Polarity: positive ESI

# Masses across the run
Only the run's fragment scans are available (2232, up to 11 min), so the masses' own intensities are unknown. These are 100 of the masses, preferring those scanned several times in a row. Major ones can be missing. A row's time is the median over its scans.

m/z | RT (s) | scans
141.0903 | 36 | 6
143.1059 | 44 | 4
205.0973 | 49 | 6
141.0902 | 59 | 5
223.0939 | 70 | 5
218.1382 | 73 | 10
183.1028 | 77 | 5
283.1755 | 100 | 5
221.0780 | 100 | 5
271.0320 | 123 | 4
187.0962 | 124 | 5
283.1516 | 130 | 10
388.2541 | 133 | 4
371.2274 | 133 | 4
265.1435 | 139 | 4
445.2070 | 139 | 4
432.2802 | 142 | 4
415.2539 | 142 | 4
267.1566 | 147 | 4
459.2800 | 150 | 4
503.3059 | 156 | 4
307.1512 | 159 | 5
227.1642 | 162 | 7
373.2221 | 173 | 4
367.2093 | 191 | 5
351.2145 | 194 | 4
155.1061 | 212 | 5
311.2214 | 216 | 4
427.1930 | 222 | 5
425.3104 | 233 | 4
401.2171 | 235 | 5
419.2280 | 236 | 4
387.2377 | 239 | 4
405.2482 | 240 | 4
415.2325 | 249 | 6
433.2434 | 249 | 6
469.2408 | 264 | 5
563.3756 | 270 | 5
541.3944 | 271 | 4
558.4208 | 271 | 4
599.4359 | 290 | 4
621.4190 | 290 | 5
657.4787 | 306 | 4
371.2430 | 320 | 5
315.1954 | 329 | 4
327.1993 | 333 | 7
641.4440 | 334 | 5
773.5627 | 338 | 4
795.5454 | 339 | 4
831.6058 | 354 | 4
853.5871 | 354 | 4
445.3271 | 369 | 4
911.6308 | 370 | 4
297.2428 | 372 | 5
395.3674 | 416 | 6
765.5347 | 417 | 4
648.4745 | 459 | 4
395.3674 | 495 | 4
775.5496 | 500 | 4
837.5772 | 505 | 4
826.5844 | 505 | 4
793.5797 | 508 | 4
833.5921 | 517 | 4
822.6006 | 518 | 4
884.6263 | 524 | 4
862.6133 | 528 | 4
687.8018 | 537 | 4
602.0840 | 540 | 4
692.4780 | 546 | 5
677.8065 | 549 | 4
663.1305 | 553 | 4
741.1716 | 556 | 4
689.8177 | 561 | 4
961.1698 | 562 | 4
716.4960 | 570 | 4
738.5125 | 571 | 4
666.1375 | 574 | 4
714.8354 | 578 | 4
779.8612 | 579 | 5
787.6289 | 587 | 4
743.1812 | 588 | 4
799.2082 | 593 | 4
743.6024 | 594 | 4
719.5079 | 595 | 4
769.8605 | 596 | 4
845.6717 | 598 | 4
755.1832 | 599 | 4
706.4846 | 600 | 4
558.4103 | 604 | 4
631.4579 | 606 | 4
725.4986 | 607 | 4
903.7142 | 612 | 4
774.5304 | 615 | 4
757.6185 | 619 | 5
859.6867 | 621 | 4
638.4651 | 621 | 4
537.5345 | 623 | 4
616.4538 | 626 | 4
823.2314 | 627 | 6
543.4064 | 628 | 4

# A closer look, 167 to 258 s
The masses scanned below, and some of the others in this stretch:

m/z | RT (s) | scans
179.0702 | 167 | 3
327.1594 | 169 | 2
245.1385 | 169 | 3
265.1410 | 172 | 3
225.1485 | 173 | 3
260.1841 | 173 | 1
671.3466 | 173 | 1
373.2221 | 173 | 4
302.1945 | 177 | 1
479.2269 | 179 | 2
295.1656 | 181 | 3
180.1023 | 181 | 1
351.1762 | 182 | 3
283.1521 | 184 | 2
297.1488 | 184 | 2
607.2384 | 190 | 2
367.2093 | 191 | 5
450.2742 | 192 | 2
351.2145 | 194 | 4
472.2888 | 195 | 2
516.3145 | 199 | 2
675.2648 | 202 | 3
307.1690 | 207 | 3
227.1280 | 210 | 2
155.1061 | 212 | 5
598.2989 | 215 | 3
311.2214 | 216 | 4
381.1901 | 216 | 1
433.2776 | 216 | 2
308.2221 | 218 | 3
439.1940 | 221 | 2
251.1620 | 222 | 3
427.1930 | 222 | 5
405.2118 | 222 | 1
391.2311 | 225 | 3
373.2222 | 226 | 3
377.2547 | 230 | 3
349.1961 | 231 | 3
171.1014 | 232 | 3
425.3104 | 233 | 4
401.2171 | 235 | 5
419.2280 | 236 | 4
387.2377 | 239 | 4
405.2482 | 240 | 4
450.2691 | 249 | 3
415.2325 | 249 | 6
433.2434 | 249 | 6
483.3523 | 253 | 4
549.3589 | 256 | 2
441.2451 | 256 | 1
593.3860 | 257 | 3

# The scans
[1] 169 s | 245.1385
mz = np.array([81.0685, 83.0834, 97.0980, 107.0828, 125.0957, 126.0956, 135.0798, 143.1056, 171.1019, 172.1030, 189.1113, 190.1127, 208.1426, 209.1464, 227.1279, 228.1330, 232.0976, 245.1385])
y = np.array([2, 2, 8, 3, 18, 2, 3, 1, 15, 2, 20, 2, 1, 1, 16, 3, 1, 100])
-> The ion is C12H21O5+.
Peaks: 245.1385 = C12H21O5+ (precursor) | 227.1279 = C12H19O4+ (loss of H2O) | 189.1113 = C9H17O4+ (loss of C3H4O) | 171.1019 = C9H15O3+ (loss of C3H6O2) | 143.1056 = C8H15O2+ | 135.0798 = C9H11O+ | 125.0957 = C8H13O+

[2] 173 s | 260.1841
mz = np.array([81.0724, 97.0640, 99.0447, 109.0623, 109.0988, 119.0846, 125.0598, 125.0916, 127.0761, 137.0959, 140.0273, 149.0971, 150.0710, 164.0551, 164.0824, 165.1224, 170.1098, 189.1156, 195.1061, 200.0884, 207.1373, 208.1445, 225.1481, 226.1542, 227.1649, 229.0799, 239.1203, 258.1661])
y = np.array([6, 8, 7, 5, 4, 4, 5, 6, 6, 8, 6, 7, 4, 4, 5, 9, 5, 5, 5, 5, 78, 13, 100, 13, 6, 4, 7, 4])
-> No confident match or formula.

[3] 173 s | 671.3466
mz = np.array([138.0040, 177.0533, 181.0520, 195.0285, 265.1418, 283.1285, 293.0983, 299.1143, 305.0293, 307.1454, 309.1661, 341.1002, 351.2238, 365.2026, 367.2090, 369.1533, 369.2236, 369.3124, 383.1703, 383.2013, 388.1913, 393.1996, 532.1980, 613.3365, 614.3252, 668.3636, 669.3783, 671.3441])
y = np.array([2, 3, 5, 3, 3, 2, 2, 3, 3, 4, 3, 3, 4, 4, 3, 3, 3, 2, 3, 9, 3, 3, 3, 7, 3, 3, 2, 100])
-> No confident match or formula.

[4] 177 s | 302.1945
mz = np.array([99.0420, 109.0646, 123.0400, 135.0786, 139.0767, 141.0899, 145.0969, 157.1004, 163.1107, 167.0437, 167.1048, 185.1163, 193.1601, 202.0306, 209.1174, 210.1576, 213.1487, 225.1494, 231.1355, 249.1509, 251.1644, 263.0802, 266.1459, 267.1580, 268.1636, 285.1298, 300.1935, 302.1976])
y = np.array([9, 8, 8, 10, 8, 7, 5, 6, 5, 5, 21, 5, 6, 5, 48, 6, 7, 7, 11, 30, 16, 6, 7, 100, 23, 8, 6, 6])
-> Ion formula probably C15H28NO5+. A better scan would help confirm this.
Peaks: 302.1976 = C15H28NO5+ (precursor) | 267.1580 = C15H23O4+ (loss of H2O + NH3) | 213.1487 = C12H21O3+ (loss of C3H7NO2) | 209.1174 = C12H17O3+ | 185.1163 = C10H17O3+ | 163.1107 = C11H15O+ | 157.1004 = C12H13+ | 141.0899 = C8H13O2+ | 109.0646 = C7H9O+

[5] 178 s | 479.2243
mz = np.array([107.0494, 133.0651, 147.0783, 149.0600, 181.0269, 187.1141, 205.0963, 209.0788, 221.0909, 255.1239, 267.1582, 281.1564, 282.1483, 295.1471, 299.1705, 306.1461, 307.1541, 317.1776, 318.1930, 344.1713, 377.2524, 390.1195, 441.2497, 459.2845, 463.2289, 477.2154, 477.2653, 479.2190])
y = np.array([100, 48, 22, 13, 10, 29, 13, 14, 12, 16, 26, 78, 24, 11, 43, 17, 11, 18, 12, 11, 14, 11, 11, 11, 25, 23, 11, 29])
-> Low-mass fragments fit 107.0494 C7H7O+.

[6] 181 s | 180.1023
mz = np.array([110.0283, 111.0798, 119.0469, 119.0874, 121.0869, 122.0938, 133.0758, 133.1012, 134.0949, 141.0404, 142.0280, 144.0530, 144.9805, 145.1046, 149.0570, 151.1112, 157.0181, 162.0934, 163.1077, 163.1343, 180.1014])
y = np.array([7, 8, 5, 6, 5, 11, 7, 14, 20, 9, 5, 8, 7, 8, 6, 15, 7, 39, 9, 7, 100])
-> Ion formula probably C10H14NO2+.

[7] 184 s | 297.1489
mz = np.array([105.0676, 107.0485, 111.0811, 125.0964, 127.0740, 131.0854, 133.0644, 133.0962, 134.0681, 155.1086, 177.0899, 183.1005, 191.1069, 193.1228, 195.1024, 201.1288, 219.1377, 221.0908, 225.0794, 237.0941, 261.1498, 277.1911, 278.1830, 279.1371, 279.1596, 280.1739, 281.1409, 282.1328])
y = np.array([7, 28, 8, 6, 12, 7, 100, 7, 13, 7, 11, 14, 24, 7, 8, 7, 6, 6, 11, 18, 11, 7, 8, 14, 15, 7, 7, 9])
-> The ion is C19H21O3+.
Peaks: 279.1371 = C19H19O2+ (loss of H2O) | 193.1228 = C12H17O2+ | 191.1069 = C12H15O2+ | 183.1005 = C10H15O3+ | 177.0899 = C11H13O2+ | 133.0644 = C9H9O+ | 131.0854 = C10H11+ | 125.0964 = C8H13O+ | 111.0811 = C7H11O+ | 107.0485 = C7H7O+

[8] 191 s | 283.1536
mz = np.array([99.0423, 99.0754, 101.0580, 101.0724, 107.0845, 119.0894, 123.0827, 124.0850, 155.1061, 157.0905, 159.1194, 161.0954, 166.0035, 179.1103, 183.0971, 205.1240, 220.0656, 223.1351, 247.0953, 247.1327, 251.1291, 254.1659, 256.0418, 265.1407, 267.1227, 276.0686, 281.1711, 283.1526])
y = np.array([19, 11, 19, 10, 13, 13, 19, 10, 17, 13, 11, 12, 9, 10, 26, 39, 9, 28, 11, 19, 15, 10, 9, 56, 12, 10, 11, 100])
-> Ion formula probably C15H23O5+.

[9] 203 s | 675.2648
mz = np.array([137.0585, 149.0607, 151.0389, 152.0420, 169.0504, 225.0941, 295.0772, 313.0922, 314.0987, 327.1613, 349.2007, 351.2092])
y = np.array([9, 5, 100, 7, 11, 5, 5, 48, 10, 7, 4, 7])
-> C34H43O14+; most likely C34H42O14 as [M+H]+. No structure assigned. Class: Lignan glycosides.
Ranked candidates for C34H42O14 [M+H]+: COc1cc(CC(CO)C(CO)Cc2ccc(OC3OC(COC(=O)c4ccc(O)c(OC)c4)C(O)C(O)C3O)c(OC)c2)ccc1O: 44% | not listed: 56%
Peaks: 351.2092 = C27H27+ | 349.2007 = C20H29O5+ | 313.0922 = C14H17O8+ | 151.0389 = C8H7O3+ | 137.0585 = C8H9O2+

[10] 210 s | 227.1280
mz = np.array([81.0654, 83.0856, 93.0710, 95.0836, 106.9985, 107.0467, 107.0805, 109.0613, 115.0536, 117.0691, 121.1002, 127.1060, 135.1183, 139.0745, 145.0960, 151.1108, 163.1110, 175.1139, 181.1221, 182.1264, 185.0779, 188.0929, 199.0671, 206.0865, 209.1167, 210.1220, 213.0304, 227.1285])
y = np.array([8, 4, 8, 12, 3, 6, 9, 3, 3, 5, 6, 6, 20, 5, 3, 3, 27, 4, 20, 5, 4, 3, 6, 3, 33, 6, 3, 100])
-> The ion is C12H19O4+.
Peaks: 227.1285 = C12H19O4+ (precursor) | 209.1167 = C12H17O3+ (loss of H2O) | 181.1221 = C11H17O2+ (loss of CH2O2) | 163.1110 = C11H15O+ (loss of CH2O2 + H2O) | 151.1108 = C10H15O+ (loss of C2H4O3) | 139.0745 = C8H11O2+ (loss of C4H8O2) | 121.1002 = C9H13+ | 117.0691 = C9H9+ | 115.0536 = C9H7+ | 83.0856 = C6H11+

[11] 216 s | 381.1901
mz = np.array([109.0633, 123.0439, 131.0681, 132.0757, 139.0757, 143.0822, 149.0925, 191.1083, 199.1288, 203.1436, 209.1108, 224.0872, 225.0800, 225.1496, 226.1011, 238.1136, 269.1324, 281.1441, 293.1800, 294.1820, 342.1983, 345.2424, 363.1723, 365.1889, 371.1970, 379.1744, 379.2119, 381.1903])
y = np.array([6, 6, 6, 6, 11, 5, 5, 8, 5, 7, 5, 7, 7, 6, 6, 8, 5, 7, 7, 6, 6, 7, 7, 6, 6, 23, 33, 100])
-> Low-mass fragments fit 139.0757 C8H11O2+, 123.0439 C7H7O2+.

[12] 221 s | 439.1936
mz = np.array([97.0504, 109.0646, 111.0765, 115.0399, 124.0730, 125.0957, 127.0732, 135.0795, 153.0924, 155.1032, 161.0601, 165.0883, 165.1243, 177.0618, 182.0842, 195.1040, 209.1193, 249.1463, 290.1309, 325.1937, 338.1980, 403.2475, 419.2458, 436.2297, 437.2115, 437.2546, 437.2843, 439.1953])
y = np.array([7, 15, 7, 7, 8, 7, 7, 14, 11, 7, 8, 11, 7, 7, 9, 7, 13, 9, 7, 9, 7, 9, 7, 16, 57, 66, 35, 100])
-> Low-mass fragments fit 125.0957 C8H13O+, 109.0646 C7H9O+, 97.0504 C3H5N4+.

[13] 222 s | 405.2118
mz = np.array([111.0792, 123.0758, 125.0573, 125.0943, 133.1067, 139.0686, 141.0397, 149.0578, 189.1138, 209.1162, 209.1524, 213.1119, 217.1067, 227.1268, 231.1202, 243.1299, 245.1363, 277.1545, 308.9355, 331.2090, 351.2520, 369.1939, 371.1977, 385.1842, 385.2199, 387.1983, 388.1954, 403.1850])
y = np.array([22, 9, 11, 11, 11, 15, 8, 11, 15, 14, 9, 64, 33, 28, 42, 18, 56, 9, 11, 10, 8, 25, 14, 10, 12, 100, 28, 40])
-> The ion is C19H33O9+. A better scan would help confirm this.

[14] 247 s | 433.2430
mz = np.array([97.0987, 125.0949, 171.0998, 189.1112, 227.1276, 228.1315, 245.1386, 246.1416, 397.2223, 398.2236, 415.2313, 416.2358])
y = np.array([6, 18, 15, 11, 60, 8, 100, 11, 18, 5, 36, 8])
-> Ion formula probably C21H37O9+.
Peaks: 415.2313 = C21H35O8+ (loss of H2O) | 397.2223 = C21H33O7+ (loss of 2 H2O) | 245.1386 = C12H21O5+ | 227.1276 = C12H19O4+ | 189.1112 = C9H17O4+ | 125.0949 = C8H13O+

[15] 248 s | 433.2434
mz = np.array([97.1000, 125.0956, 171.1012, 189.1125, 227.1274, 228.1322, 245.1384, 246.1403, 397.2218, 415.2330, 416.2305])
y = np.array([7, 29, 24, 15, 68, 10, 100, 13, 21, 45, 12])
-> Ion formula probably C21H37O9+.
Peaks: 415.2330 = C21H35O8+ (loss of H2O) | 397.2218 = C21H33O7+ (loss of 2 H2O) | 245.1384 = C12H21O5+ | 227.1274 = C12H19O4+ | 189.1125 = C9H17O4+ | 171.1012 = C9H15O3+ | 125.0956 = C8H13O+ | 97.1000 = C7H13+

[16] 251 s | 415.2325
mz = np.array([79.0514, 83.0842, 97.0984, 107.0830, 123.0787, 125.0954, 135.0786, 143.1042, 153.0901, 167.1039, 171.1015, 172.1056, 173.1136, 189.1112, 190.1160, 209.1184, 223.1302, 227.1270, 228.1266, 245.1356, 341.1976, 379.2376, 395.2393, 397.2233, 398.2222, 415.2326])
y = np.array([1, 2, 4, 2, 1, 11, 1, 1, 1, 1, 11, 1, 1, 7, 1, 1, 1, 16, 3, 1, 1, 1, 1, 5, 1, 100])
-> The ion is C21H35O8+. May be an in-source fragment.
Peaks: 415.2326 = C21H35O8+ (precursor) | 227.1270 = C12H19O4+ | 189.1112 = C9H17O4+ | 171.1015 = C9H15O3+ | 153.0901 = C9H13O2+ | 125.0954 = C8H13O+

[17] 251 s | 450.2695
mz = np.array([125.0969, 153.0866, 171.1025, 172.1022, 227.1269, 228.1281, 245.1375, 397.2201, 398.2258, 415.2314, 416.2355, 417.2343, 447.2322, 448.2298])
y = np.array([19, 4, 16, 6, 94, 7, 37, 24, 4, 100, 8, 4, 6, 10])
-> Ion formula probably C21H40NO9+.
Peaks: 415.2314 = C21H35O8+ (loss of H2O + NH3) | 397.2201 = C21H33O7+ (loss of 2 H2O + NH3) | 245.1375 = C12H21O5+ | 227.1269 = C12H19O4+

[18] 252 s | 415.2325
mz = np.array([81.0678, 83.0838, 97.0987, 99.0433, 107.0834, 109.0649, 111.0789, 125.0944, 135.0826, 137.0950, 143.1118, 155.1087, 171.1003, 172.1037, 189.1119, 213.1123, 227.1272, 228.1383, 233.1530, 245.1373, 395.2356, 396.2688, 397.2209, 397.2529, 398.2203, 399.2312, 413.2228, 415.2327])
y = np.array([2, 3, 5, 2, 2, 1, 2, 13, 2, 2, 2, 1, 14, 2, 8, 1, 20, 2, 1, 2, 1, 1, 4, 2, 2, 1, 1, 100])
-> The ion is C21H35O8+. May be an in-source fragment.
Peaks: 415.2327 = C21H35O8+ (precursor) | 397.2209 = C21H33O7+ (loss of H2O) | 245.1373 = C12H21O5+ | 233.1530 = C15H21O2+ | 227.1272 = C12H19O4+ | 213.1123 = C11H17O4+ | 189.1119 = C9H17O4+ | 171.1003 = C9H15O3+ | 137.0950 = C9H13O+ | 109.0649 = C7H9O+ | 99.0433 = C5H7O2+

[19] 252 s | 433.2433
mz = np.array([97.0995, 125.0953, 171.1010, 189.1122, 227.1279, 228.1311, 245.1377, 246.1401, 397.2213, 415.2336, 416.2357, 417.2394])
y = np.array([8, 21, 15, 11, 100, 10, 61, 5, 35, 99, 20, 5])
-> Ion formula probably C21H37O9+.
Peaks: 415.2336 = C21H35O8+ (loss of H2O) | 397.2213 = C21H33O7+ (loss of 2 H2O) | 245.1377 = C12H21O5+ | 227.1279 = C12H19O4+ | 189.1122 = C9H17O4+ | 171.1010 = C9H15O3+ | 125.0953 = C8H13O+

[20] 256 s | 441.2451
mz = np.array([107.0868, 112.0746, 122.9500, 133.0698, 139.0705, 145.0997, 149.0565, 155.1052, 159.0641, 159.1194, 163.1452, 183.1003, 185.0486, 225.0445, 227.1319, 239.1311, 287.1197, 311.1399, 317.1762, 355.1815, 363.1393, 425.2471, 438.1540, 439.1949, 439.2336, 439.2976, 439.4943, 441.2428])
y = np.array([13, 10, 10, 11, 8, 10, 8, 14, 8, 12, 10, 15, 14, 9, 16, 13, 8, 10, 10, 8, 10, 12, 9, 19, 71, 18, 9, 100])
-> Unknown.

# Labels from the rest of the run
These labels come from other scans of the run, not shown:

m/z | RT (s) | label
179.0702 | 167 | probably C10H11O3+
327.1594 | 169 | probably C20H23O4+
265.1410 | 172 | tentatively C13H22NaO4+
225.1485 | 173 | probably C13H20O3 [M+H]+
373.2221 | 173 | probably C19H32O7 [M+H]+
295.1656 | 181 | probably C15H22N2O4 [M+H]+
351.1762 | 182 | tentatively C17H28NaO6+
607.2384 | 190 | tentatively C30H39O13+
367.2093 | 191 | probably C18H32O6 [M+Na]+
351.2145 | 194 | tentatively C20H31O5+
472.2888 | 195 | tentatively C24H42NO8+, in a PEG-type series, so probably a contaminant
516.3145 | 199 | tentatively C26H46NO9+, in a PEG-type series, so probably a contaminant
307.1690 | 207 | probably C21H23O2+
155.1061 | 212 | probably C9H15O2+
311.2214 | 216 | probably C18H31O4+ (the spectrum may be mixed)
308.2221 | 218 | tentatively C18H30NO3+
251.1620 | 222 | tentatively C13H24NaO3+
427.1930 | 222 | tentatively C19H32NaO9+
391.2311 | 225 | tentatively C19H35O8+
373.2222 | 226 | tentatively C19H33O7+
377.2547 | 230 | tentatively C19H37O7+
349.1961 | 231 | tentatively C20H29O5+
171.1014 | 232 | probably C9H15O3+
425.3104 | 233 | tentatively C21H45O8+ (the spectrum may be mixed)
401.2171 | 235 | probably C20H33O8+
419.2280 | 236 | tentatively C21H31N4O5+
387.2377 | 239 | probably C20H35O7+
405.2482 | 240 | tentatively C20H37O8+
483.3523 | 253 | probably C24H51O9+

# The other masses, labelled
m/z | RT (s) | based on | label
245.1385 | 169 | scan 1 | C12H21O5+
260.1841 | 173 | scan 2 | unknown
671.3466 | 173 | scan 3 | unknown
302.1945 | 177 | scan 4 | tentatively C15H28NO5+
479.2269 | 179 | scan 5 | unknown
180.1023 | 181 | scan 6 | tentatively C10H14NO2+
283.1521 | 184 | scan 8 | tentatively C15H23O5+
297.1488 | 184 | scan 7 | C19H21O3+
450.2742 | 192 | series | likely an ethoxylated polymer, in a series 44.026 Da apart in neutral mass
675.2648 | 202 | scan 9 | probably C34H42O14 [M+H]+
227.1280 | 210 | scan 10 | C12H19O4+
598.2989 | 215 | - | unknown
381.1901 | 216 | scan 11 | unknown
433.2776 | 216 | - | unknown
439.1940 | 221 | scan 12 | unknown
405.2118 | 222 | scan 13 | probably C19H33O9+
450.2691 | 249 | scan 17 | tentatively C21H40NO9+
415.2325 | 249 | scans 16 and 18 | probably C21H35O8+
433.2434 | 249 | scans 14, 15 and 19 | tentatively C21H37O9+
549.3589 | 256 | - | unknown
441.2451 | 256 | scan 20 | unknown
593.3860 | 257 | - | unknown